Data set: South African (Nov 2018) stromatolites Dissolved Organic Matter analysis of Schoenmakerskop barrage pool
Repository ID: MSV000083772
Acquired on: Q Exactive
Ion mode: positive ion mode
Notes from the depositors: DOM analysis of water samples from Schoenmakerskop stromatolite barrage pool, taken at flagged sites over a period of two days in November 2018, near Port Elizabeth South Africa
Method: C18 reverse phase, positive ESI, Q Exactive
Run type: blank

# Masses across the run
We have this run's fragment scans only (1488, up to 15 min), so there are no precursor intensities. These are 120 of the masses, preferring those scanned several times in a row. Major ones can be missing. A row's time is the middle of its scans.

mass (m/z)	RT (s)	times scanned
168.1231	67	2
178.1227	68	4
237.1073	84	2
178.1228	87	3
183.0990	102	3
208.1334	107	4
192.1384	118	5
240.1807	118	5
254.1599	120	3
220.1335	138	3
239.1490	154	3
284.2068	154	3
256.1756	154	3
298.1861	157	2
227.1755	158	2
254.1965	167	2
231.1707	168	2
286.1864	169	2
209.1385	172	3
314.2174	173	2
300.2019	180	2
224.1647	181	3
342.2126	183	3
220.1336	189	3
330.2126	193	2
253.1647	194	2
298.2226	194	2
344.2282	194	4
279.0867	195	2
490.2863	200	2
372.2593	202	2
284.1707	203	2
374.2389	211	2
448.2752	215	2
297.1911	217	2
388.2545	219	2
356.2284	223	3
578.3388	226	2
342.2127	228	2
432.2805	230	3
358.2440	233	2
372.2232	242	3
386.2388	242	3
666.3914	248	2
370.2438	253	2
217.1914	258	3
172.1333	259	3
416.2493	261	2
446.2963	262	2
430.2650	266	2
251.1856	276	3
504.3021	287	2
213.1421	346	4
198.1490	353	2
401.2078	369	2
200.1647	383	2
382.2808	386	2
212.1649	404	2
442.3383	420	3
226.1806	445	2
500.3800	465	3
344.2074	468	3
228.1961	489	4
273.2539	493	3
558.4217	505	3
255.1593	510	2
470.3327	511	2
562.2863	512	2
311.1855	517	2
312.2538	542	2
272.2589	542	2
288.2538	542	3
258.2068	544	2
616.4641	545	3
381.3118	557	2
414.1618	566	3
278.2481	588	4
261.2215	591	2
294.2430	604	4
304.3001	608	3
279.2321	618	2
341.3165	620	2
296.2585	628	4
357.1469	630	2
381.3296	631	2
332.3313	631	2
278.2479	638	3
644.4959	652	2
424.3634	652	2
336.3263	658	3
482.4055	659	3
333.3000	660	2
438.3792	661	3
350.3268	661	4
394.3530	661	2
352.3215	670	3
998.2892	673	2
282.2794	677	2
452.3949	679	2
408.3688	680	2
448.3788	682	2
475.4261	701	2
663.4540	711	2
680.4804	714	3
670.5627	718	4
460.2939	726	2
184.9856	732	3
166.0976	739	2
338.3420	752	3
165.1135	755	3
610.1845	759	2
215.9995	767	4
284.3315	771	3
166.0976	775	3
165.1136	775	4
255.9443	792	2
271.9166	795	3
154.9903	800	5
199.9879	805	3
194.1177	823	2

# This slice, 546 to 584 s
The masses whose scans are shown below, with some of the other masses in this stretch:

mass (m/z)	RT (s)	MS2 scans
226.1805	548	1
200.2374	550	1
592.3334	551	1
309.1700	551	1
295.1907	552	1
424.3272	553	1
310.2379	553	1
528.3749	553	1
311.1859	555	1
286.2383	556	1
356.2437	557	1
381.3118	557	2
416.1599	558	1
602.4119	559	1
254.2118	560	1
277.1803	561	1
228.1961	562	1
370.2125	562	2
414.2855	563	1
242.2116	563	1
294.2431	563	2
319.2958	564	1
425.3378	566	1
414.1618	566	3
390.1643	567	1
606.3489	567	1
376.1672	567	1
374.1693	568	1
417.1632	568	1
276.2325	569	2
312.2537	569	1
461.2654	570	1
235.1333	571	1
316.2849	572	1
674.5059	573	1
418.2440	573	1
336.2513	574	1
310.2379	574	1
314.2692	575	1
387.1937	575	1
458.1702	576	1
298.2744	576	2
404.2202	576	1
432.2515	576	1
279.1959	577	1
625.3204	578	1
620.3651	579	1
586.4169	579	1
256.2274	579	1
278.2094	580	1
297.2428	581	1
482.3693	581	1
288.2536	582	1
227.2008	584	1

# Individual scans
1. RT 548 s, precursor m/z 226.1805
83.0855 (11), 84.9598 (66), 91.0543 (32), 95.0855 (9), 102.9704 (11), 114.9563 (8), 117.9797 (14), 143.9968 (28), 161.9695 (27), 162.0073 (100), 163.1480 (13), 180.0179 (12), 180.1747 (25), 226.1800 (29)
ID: Ion formula probably C13H24NO2+. Some main peaks are unassigned, so the spectrum may be mixed.

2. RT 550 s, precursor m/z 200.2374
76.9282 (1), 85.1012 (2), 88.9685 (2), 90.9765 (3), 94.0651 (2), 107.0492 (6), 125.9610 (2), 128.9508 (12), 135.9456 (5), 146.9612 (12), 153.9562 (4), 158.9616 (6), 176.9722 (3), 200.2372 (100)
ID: Ion formula probably C13H30N+. This spectrum alone may not be enough to confirm it.

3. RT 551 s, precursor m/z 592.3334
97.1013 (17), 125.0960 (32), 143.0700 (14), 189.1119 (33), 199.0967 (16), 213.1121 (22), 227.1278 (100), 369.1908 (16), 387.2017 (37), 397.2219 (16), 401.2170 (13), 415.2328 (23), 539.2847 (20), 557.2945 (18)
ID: Ion formula probably C28H50NO12+.
Annotated peaks:
- 557.2945 C28H45O11+ (H2O + NH3 lost)
- 539.2847 C28H43O10+ (2 H2O + NH3 lost)
- 415.2328 C21H35O8+
- 401.2170 C20H33O8+
- 397.2219 C21H33O7+
- 387.2017 C19H31O8+
- 369.1908 C19H29O7+
- 227.1278 C12H19O4+
- 213.1121 C11H17O4+
- 199.0967 C10H15O4+
- 189.1119 C9H17O4+
- 143.0700 C7H11O3+
- 125.0960 C8H13O+
- 97.1013 C7H13+

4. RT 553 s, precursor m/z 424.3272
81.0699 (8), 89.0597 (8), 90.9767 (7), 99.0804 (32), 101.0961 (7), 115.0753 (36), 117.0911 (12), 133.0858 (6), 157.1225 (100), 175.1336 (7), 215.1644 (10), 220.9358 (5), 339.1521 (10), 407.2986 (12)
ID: [M+NH4]+ of C21H42O7; best candidate, uncertain: C=CCOCC(C)OCC(C)OCC(C)OCC(C)OCC(C)OCC(C)O. Confidence 0.62.
Annotated peaks:
- 215.1644 C12H23O3+
- 175.1336 C9H19O3+
- 157.1225 C9H17O2+
- 133.0858 C6H13O3+
- 117.0911 C6H13O2+
- 115.0753 C6H11O2+
- 101.0961 C6H13O+
- 99.0804 C6H11O+
- 89.0597 C4H9O2+
- 81.0699 C6H9+
Possible structures for C21H42O7 [M+NH4]+ (probability):
- C=CCOCC(C)OCC(C)OCC(C)OCC(C)OCC(C)OCC(C)O, p=62%
- none of these, p=38%

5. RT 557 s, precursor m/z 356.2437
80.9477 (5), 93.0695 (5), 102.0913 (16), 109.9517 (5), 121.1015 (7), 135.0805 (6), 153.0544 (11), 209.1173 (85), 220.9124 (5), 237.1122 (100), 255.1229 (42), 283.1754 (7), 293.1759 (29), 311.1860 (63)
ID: C19H34NO5+; most likely C19H30O5 as [M+NH4]+. No structure assigned. Confidence 0.86.
Annotated peaks:
- 311.1860 C17H27O5+ (C2H7N lost)
- 255.1229 C13H19O5+
- 209.1173 C12H17O3+
- 153.0544 C8H9O3+
- 135.0805 C9H11O+
- 121.1015 C9H13+
- 93.0695 C7H9+

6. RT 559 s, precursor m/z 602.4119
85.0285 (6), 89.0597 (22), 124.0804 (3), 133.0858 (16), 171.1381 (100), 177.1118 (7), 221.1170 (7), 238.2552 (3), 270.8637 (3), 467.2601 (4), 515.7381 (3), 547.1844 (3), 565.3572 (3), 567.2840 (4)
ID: Ranked ion formulas (unconfirmed): C28H60NO12+ 0.66. The first would be C28H56O12 as [M+NH4]+. Under C28H60NO12+: peaks explained: 221.1170 C13H17O3+, 177.1118 C8H17O4+, 171.1381 C10H19O2+, 133.0858 C6H13O3+, 89.0597 C4H9O2+, 85.0285 C4H5O2+.

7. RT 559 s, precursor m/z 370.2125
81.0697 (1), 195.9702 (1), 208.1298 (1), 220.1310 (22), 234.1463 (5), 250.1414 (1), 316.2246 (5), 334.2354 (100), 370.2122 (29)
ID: Ion formula probably C18H34ClNNaO3+. Confidence 0.57.
Annotated peaks:
- 370.2122 C18H34ClNNaO3+ precursor
- 334.2354 C18H33NNaO3+ (HCl lost)
- 234.1463 C12H21NNaO2+
- 220.1310 C11H19NNaO2+

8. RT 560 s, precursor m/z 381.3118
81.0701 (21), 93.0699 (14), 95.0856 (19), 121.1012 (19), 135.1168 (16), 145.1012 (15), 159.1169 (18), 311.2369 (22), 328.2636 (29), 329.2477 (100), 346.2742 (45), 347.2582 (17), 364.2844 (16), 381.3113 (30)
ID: Ion formula probably C22H41N2O3+. This spectrum alone may not be enough to confirm it. Confidence 0.62.
Annotated peaks:
- 381.3113 C22H41N2O3+ precursor
- 364.2844 C22H38NO3+ (NH3 lost)
- 346.2742 C22H36NO2+ (H2O + NH3 lost)
- 328.2636 C22H34NO+ (2 H2O + NH3 lost)
- 159.1169 C12H15+
- 145.1012 C11H13+
- 135.1168 C10H15+
- 121.1012 C9H13+
- 95.0856 C7H11+
- 93.0699 C7H9+
- 81.0701 C6H9+

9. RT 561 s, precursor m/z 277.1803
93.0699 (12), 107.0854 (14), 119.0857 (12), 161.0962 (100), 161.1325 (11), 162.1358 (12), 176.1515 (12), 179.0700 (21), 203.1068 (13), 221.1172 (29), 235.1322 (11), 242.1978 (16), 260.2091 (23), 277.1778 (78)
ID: Precursor loses C3H6 to 235.1322, C4H8 to 221.1172. Ranked ion formulas (unconfirmed): C17H25O3+ 0.53. Under C17H25O3+: fragments: 235.1322 C14H19O3+, 221.1172 C13H17O3+, 203.1068 C13H15O2+, 179.0700 C10H11O3+, 161.1325 C12H17+, 161.0962 C11H13O+, 119.0857 C9H11+, 107.0854 C8H11+, 93.0699 C7H9+. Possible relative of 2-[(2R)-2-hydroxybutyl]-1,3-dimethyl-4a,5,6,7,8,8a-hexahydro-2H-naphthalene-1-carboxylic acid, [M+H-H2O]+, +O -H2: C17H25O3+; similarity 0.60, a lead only.

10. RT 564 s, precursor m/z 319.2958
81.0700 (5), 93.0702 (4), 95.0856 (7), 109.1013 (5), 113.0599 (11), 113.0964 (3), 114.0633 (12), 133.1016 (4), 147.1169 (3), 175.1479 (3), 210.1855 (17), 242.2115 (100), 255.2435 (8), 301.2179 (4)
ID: By mass alone: 113.0599 C6H9O2+, 109.1013 C8H13+, 95.0856 C7H11+, 81.0700 C6H9+. Ranked ion formulas (unconfirmed): C17H39N2O3+ 0.20.

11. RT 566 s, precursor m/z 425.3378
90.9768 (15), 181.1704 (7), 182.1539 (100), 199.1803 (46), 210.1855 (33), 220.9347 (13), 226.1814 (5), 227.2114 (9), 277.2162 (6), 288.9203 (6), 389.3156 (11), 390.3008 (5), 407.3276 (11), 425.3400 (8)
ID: The ion is C24H45N2O4+. Confidence 0.96.
Annotated peaks:
- 425.3400 C24H45N2O4+ precursor
- 407.3276 C24H43N2O3+ (H2O lost)
- 390.3008 C24H40NO3+ (H2O + NH3 lost)
- 389.3156 C24H41N2O2+ (2 H2O lost)
- 277.2162 C18H29O2+
- 227.2114 C13H27N2O+
- 210.1855 C13H24NO+
- 199.1803 C11H23N2O+
- 182.1539 C11H20NO+
- 181.1704 C11H21N2+

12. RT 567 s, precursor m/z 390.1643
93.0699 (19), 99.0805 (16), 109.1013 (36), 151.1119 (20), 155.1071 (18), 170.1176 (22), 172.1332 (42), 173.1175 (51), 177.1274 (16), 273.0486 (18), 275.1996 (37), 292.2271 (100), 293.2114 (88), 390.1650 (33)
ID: By mass alone: 173.1175 C9H17O3+, 172.1332 C9H18NO2+, 170.1176 C9H16NO2+, 155.1071 C9H15O2+, 151.1119 C10H15O+, 109.1013 C8H13+, 99.0805 C6H11O+, 93.0699 C7H9+.

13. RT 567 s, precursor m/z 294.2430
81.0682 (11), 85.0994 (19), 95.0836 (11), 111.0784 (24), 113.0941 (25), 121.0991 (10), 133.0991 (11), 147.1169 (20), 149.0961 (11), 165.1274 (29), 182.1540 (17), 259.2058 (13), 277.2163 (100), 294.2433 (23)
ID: The ion is C18H32NO2+. A better scan would help confirm this. Confidence 0.98.
Annotated peaks:
- 294.2433 C18H32NO2+ precursor
- 277.2163 C18H29O2+ (NH3 lost)
- 259.2058 C18H27O+ (H2O + NH3 lost)
- 182.1540 C11H20NO+
- 165.1274 C11H17O+
- 149.0961 C10H13O+
- 147.1169 C11H15+

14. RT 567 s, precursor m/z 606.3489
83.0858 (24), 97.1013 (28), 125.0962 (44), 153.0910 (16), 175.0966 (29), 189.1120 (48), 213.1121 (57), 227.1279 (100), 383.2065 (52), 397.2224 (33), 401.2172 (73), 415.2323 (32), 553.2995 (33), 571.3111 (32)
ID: Ion formula probably C29H52NO12+.
Annotated peaks:
- 571.3111 C29H47O11+ (H2O + NH3 lost)
- 553.2995 C29H45O10+ (2 H2O + NH3 lost)
- 415.2323 C21H35O8+
- 401.2172 C20H33O8+
- 397.2224 C21H33O7+
- 383.2065 C20H31O7+
- 227.1279 C12H19O4+
- 213.1121 C11H17O4+
- 189.1120 C9H17O4+
- 175.0966 C8H15O4+
- 153.0910 C9H13O2+
- 125.0962 C8H13O+
- 97.1013 C7H13+
- 83.0858 C6H11+

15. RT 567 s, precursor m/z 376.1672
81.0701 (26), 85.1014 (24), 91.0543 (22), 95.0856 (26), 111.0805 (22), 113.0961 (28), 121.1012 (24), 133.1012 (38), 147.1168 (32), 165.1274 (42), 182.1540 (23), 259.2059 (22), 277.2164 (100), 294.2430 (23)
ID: By mass alone: 165.1274 C11H17O+, 147.1168 C11H15+, 133.1012 C10H13+, 121.1012 C9H13+, 113.0961 C7H13O+, 111.0805 C7H11O+, 95.0856 C7H11+, 91.0543 C7H7+, 85.1014 C6H13+, 81.0701 C6H9+. Possible markers: 91.0543 (benzyl or tropylium).

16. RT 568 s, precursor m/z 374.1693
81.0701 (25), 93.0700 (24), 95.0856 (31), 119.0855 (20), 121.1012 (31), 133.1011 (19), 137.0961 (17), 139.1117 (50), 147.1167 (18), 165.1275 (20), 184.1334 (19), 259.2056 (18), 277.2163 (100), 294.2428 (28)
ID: By mass alone: 165.1275 C11H17O+, 147.1167 C11H15+, 139.1117 C9H15O+, 137.0961 C9H13O+, 133.1011 C10H13+, 121.1012 C9H13+, 119.0855 C9H11+, 95.0856 C7H11+, 93.0700 C7H9+, 81.0701 C6H9+. Ranked ion formulas (unconfirmed): C18H33BrNO2+ 0.09.

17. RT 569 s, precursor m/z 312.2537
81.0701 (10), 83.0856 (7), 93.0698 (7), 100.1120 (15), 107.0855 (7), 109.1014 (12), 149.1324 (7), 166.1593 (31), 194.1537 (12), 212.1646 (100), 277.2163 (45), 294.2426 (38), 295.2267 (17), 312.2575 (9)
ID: The ion is C18H34NO3+. Confidence 0.99.
Annotated peaks:
- 295.2267 C18H31O3+ (NH3 lost)
- 294.2426 C18H32NO2+ (H2O lost)
- 277.2163 C18H29O2+ (H2O + NH3 lost)
- 212.1646 C12H22NO2+
- 194.1537 C12H20NO+
- 166.1593 C11H20N+
- 149.1324 C11H17+
- 109.1014 C8H13+
- 107.0855 C8H11+
- 100.1120 C6H14N+
- 93.0698 C7H9+
- 83.0856 C6H11+
- 81.0701 C6H9+

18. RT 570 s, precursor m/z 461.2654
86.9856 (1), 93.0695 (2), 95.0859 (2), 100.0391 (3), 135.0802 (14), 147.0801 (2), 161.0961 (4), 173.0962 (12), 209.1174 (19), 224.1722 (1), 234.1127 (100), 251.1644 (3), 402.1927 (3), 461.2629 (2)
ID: C25H37N2O6+; most likely C25H33NO6 as [M+NH4]+. No structure assigned. Confidence 0.93. Class: Benzene and substituted derivatives.
Annotated peaks:
- 461.2629 C25H37N2O6+ precursor
- 234.1127 C13H16NO3+
- 209.1174 C12H17O3+
- 173.0962 C12H13O+
- 161.0961 C11H13O+
- 135.0802 C9H11O+
Possible structures for C25H33NO6 [M+NH4]+ (probability):
- CC(C)OCC(O)COc1ccc(C(C)(C)c2ccc(OCC3CNC(=O)O3)cc2)cc1 (in silico), p=20%
- none of these, p=80%

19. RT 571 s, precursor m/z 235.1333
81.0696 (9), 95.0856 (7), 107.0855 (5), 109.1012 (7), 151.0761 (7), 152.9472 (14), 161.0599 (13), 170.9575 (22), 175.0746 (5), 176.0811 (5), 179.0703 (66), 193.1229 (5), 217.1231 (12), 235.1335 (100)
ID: The ion is C14H19O3+. Confidence 1.00.
Annotated peaks:
- 235.1335 C14H19O3+ precursor
- 217.1231 C14H17O2+ (H2O lost)
- 193.1229 C12H17O2+ (C2H2O lost)
- 179.0703 C10H11O3+ (C4H8 lost)
- 175.0746 C11H11O2+ (C3H8O lost)
- 161.0599 C10H9O2+ (C4H10O lost)
- 151.0761 C9H11O2+ (C5H8O lost)
- 109.1012 C8H13+
- 107.0855 C8H11+
- 95.0856 C7H11+
- 81.0696 C6H9+

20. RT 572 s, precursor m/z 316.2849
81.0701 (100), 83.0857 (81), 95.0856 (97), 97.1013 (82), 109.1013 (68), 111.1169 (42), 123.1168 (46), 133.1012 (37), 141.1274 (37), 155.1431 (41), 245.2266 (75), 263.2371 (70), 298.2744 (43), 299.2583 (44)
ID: The ion is C18H38NO3+. Confidence 1.00.
Annotated peaks:
- 299.2583 C18H35O3+ (NH3 lost)
- 298.2744 C18H36NO2+ (H2O lost)
- 263.2371 C18H31O+ (2 H2O + NH3 lost)
- 245.2266 C18H29+
- 155.1431 C10H19O+
- 141.1274 C9H17O+
- 133.1012 C10H13+
- 123.1168 C9H15+
- 111.1169 C8H15+
- 109.1013 C8H13+
- 97.1013 C7H13+
- 95.0856 C7H11+
- 83.0857 C6H11+
- 81.0701 C6H9+

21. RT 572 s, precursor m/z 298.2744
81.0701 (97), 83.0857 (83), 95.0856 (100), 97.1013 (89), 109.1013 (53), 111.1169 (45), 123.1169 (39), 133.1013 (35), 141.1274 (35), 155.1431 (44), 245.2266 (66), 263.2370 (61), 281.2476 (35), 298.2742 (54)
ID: The ion is C18H36NO2+. Confidence 1.00.
Annotated peaks:
- 298.2742 C18H36NO2+ precursor
- 281.2476 C18H33O2+ (NH3 lost)
- 263.2370 C18H31O+ (H2O + NH3 lost)
- 245.2266 C18H29+ (2 H2O + NH3 lost)
- 155.1431 C10H19O+
- 141.1274 C9H17O+
- 133.1013 C10H13+
- 123.1169 C9H15+
- 111.1169 C8H15+
- 109.1013 C8H13+
- 97.1013 C7H13+
- 95.0856 C7H11+
- 83.0857 C6H11+
- 81.0701 C6H9+

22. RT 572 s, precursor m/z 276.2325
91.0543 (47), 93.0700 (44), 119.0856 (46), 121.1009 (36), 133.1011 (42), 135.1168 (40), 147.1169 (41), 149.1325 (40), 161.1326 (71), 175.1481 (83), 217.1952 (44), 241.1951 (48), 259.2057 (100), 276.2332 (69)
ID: The ion is C18H30NO+. Confidence 0.98.
Annotated peaks:
- 276.2332 C18H30NO+ precursor
- 259.2057 C18H27O+ (NH3 lost)
- 241.1951 C18H25+ (H2O + NH3 lost)
- 217.1952 C16H25+ (C2H5NO lost)
- 175.1481 C13H19+
- 161.1326 C12H17+
- 149.1325 C11H17+
- 147.1169 C11H15+
- 135.1168 C10H15+
- 133.1011 C10H13+
- 121.1009 C9H13+
- 119.0856 C9H11+
- 93.0700 C7H9+
- 91.0543 C7H7+

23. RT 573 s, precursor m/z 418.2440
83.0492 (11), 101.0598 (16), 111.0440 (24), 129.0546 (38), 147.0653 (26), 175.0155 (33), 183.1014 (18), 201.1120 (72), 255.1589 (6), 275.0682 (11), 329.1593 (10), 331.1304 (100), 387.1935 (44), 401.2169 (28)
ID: The ion is C20H36NO8+. Confidence 0.91.
Annotated peaks:
- 401.2169 C20H33O8+ (NH3 lost)
- 329.1593 C16H25O7+ (C4H11NO lost)
- 255.1589 C14H23O4+
- 201.1120 C10H17O4+
- 183.1014 C10H15O3+
- 147.0653 C6H11O4+
- 129.0546 C6H9O3+
- 111.0440 C6H7O2+
- 101.0598 C5H9O2+
- 83.0492 C5H7O+

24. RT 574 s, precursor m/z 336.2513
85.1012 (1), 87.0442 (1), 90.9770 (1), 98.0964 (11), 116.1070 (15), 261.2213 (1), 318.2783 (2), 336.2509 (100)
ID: The ion is C18H35NNaO3+. This ion alone may not settle the call. Confidence 0.94.
Annotated peaks:
- 336.2509 C18H35NNaO3+ precursor
- 261.2213 C18H29O+
- 116.1070 C6H14NO+
- 98.0964 C6H12N+
- 87.0442 C4H7O2+
- 85.1012 C6H13+

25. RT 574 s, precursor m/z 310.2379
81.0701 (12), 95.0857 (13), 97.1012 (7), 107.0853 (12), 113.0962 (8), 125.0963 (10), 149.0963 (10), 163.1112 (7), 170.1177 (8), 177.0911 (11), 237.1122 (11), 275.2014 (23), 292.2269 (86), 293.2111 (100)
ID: The ion is C18H32NO3+. Confidence 0.99.
Annotated peaks:
- 293.2111 C18H29O3+ (NH3 lost)
- 292.2269 C18H30NO2+ (H2O lost)
- 275.2014 C18H27O2+ (H2O + NH3 lost)
- 170.1177 C9H16NO2+
- 163.1112 C11H15O+
- 149.0963 C10H13O+
- 125.0963 C8H13O+
- 113.0962 C7H13O+
- 107.0853 C8H11+
- 97.1012 C7H13+
- 95.0857 C7H11+
- 81.0701 C6H9+

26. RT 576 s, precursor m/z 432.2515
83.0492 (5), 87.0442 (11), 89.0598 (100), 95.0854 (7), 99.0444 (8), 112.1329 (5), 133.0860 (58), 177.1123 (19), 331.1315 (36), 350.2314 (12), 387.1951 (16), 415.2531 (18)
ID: By mass alone: 133.0860 C6H13O3+, 99.0444 C5H7O2+, 95.0854 C7H11+, 89.0598 C4H9O2+, 87.0442 C4H7O2+. Possible markers: 133.0860 (polyethylene glycol unit), 89.0598 (polyethylene glycol unit). Ranked ion formulas (unconfirmed): C21H39NO6P+ 0.46.

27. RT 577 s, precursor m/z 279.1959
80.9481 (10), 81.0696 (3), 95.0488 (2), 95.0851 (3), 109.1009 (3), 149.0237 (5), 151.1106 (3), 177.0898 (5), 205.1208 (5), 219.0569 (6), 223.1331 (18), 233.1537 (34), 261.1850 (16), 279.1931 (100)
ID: Precursor loses H2O to 261.1850, C2H6O to 233.1537, C4H8 to 223.1331. Ranked ion formulas (unconfirmed): C17H27O3+ 0.95. Under C17H27O3+: peaks explained: 261.1850 C17H25O2+, 233.1537 C15H21O2+, 223.1331 C13H19O3+, 109.1009 C8H13+, 95.0851 C7H11+, 95.0488 C6H7O+, 81.0696 C6H9+.

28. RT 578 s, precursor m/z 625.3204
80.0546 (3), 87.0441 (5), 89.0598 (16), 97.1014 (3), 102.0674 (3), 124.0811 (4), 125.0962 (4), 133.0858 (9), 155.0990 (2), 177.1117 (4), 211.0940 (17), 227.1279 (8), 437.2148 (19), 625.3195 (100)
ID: Ion formula probably C30H50NaO12+.
Annotated peaks:
- 625.3195 C30H50NaO12+ precursor
- 437.2148 C21H34NaO8+
- 227.1279 C12H19O4+
- 211.0940 C9H16NaO4+
- 177.1117 C8H17O4+
- 133.0858 C6H13O3+
- 125.0962 C8H13O+
- 97.1014 C7H13+
- 89.0598 C4H9O2+
- 87.0441 C4H7O2+

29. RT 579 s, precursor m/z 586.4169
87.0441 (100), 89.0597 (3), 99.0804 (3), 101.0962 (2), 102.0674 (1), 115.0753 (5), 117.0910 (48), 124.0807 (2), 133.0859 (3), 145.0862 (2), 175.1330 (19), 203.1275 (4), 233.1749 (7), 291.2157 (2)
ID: C28H60NO11+; most likely C28H56O11 as [M+NH4]+. No structure assigned. Confidence 0.94.
Annotated peaks:
- 233.1749 C12H25O4+
- 175.1330 C9H19O3+
- 117.0910 C6H13O2+
- 115.0753 C6H11O2+
- 87.0441 C4H7O2+

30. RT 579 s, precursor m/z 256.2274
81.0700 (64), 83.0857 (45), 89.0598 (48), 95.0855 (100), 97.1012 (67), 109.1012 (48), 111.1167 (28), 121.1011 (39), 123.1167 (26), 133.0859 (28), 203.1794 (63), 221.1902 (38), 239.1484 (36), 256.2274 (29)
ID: The ion is C15H30NO2+. Confidence 0.99.
Annotated peaks:
- 256.2274 C15H30NO2+ precursor
- 221.1902 C15H25O+ (H2O + NH3 lost)
- 203.1794 C15H23+ (2 H2O + NH3 lost)
- 123.1167 C9H15+
- 121.1011 C9H13+
- 111.1167 C8H15+
- 109.1012 C8H13+
- 97.1012 C7H13+
- 95.0855 C7H11+
- 83.0857 C6H11+
- 81.0700 C6H9+

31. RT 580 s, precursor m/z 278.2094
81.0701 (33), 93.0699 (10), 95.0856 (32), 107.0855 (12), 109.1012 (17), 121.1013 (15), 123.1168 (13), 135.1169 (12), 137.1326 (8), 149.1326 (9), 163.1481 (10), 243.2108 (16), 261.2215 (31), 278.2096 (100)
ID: The ion is C15H29NNaO2+. This ion alone may not settle the call. Confidence 0.97.
Annotated peaks:
- 278.2096 C15H29NNaO2+ precursor
- 163.1481 C12H19+
- 149.1326 C11H17+
- 137.1326 C10H17+
- 135.1169 C10H15+
- 123.1168 C9H15+
- 121.1013 C9H13+
- 109.1012 C8H13+
- 107.0855 C8H11+
- 95.0856 C7H11+
- 93.0699 C7H9+
- 81.0701 C6H9+

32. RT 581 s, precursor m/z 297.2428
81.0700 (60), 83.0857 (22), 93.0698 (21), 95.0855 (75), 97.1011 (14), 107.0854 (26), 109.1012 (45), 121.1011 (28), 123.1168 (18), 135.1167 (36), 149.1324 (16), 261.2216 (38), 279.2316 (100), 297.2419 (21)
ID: The ion is C18H33O3+. Confidence 1.00.
Annotated peaks:
- 297.2419 C18H33O3+ precursor
- 279.2316 C18H31O2+ (H2O lost)
- 261.2216 C18H29O+ (2 H2O lost)
- 149.1324 C11H17+
- 135.1167 C10H15+
- 123.1168 C9H15+
- 121.1011 C9H13+
- 109.1012 C8H13+
- 107.0854 C8H11+
- 97.1011 C7H13+
- 95.0855 C7H11+
- 93.0698 C7H9+
- 83.0857 C6H11+
- 81.0700 C6H9+

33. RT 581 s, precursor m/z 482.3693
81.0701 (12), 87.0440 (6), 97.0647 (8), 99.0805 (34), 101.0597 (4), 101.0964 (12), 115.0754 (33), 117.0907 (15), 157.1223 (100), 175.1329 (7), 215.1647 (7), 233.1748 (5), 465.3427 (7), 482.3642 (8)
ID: C24H52NO8+; most likely C24H48O8 as [M+NH4]+. No structure assigned. Confidence 0.98.
Annotated peaks:
- 482.3642 C24H52NO8+ precursor
- 465.3427 C24H49O8+ (NH3 lost)
- 233.1748 C12H25O4+
- 215.1647 C12H23O3+
- 175.1329 C9H19O3+
- 157.1223 C9H17O2+
- 117.0907 C6H13O2+
- 115.0754 C6H11O2+
- 101.0964 C6H13O+
- 101.0597 C5H9O2+
- 99.0805 C6H11O+
- 97.0647 C6H9O+
- 87.0440 C4H7O2+
- 81.0701 C6H9+
Possible structures for C24H48O8 [M+NH4]+ (probability):
- C=CCOCC(C)OCC(C)OCC(C)OCC(C)OCC(C)OCC(C)OCC(C)O (in silico), p=16%
- 1,5,9,13,17,21,25,29-octaoxacyclodotriacontane, C1COCCCOCCCOCCCOCCCOCCCOCCCOCCCOC1, p=5%
- CCC(C)(C)C(=O)OCCCOCCCOCCCOCCCOCCCOCCCO, p=5%
- none of these, p=74%

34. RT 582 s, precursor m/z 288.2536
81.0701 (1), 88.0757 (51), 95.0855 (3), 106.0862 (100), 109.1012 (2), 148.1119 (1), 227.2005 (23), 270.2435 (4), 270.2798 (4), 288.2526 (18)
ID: Lauryl diethanolamide, CCCCCCCCCCCC(=O)N(CCO)CCO or a close isomer (C16H33NO3, [M+H]+). Confidence 0.99. Class: Fatty Acyls.
Annotated peaks:
- 288.2526 C16H34NO3+ precursor
- 227.2005 C14H27O2+ (C2H7NO lost)
- 106.0862 C4H12NO2+
- 88.0757 C4H10NO+
Possible structures for C16H33NO3 [M+H]+ (probability):
- Lauryl diethanolamide, CCCCCCCCCCCC(=O)N(CCO)CCO, p=10%
- none of these, p=90%

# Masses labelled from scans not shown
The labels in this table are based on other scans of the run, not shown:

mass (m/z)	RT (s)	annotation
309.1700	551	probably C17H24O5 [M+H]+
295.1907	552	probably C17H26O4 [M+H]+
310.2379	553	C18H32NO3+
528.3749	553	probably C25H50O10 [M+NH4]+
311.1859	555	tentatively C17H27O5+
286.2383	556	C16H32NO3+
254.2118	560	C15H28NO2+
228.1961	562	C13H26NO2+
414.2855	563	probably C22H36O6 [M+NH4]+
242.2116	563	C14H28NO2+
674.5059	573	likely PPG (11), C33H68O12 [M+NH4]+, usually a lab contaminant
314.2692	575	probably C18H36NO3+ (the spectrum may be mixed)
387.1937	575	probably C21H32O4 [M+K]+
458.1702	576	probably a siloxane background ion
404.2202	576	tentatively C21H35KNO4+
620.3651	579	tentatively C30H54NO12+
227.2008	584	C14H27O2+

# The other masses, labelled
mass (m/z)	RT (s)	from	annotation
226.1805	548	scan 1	tentatively C13H24NO2+ (the spectrum may be mixed)
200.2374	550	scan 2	tentatively C13H30N+
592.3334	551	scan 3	tentatively C28H50NO12+
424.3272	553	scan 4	tentatively C=CCOCC(C)OCC(C)OCC(C)OCC(C)OCC(C)OCC(C)O, C21H42O7 [M+NH4]+, usually a lab contaminant
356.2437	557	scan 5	probably C19H30O5 [M+NH4]+
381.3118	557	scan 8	tentatively C22H41N2O3+
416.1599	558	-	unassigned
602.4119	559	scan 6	unassigned
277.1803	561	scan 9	unassigned
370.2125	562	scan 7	tentatively C18H34ClNNaO3+
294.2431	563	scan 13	probably C18H32NO2+
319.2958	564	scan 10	unassigned
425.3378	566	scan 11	C24H45N2O4+
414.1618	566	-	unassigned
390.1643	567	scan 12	unassigned
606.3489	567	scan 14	tentatively C29H52NO12+
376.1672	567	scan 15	unassigned
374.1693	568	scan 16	unassigned
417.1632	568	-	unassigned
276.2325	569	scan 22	C18H30NO+
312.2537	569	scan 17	C18H34NO3+
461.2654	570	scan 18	probably C25H33NO6 [M+NH4]+
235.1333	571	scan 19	C14H19O3+
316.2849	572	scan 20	C18H38NO3+
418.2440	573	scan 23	C20H36NO8+
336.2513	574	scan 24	probably C18H35NNaO3+
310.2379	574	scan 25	C18H32NO3+
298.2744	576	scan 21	C18H36NO2+
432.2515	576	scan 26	unassigned
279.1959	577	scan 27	unassigned
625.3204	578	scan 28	tentatively C30H50NaO12+
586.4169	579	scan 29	probably C28H56O11 [M+NH4]+
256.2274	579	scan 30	C15H30NO2+
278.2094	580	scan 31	probably C15H29NNaO2+
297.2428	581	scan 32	C18H33O3+
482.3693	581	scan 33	probably C24H48O8 [M+NH4]+
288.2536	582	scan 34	Lauryl diethanolamide or an isomer, C16H33NO3 [M+H]+, usually a lab contaminant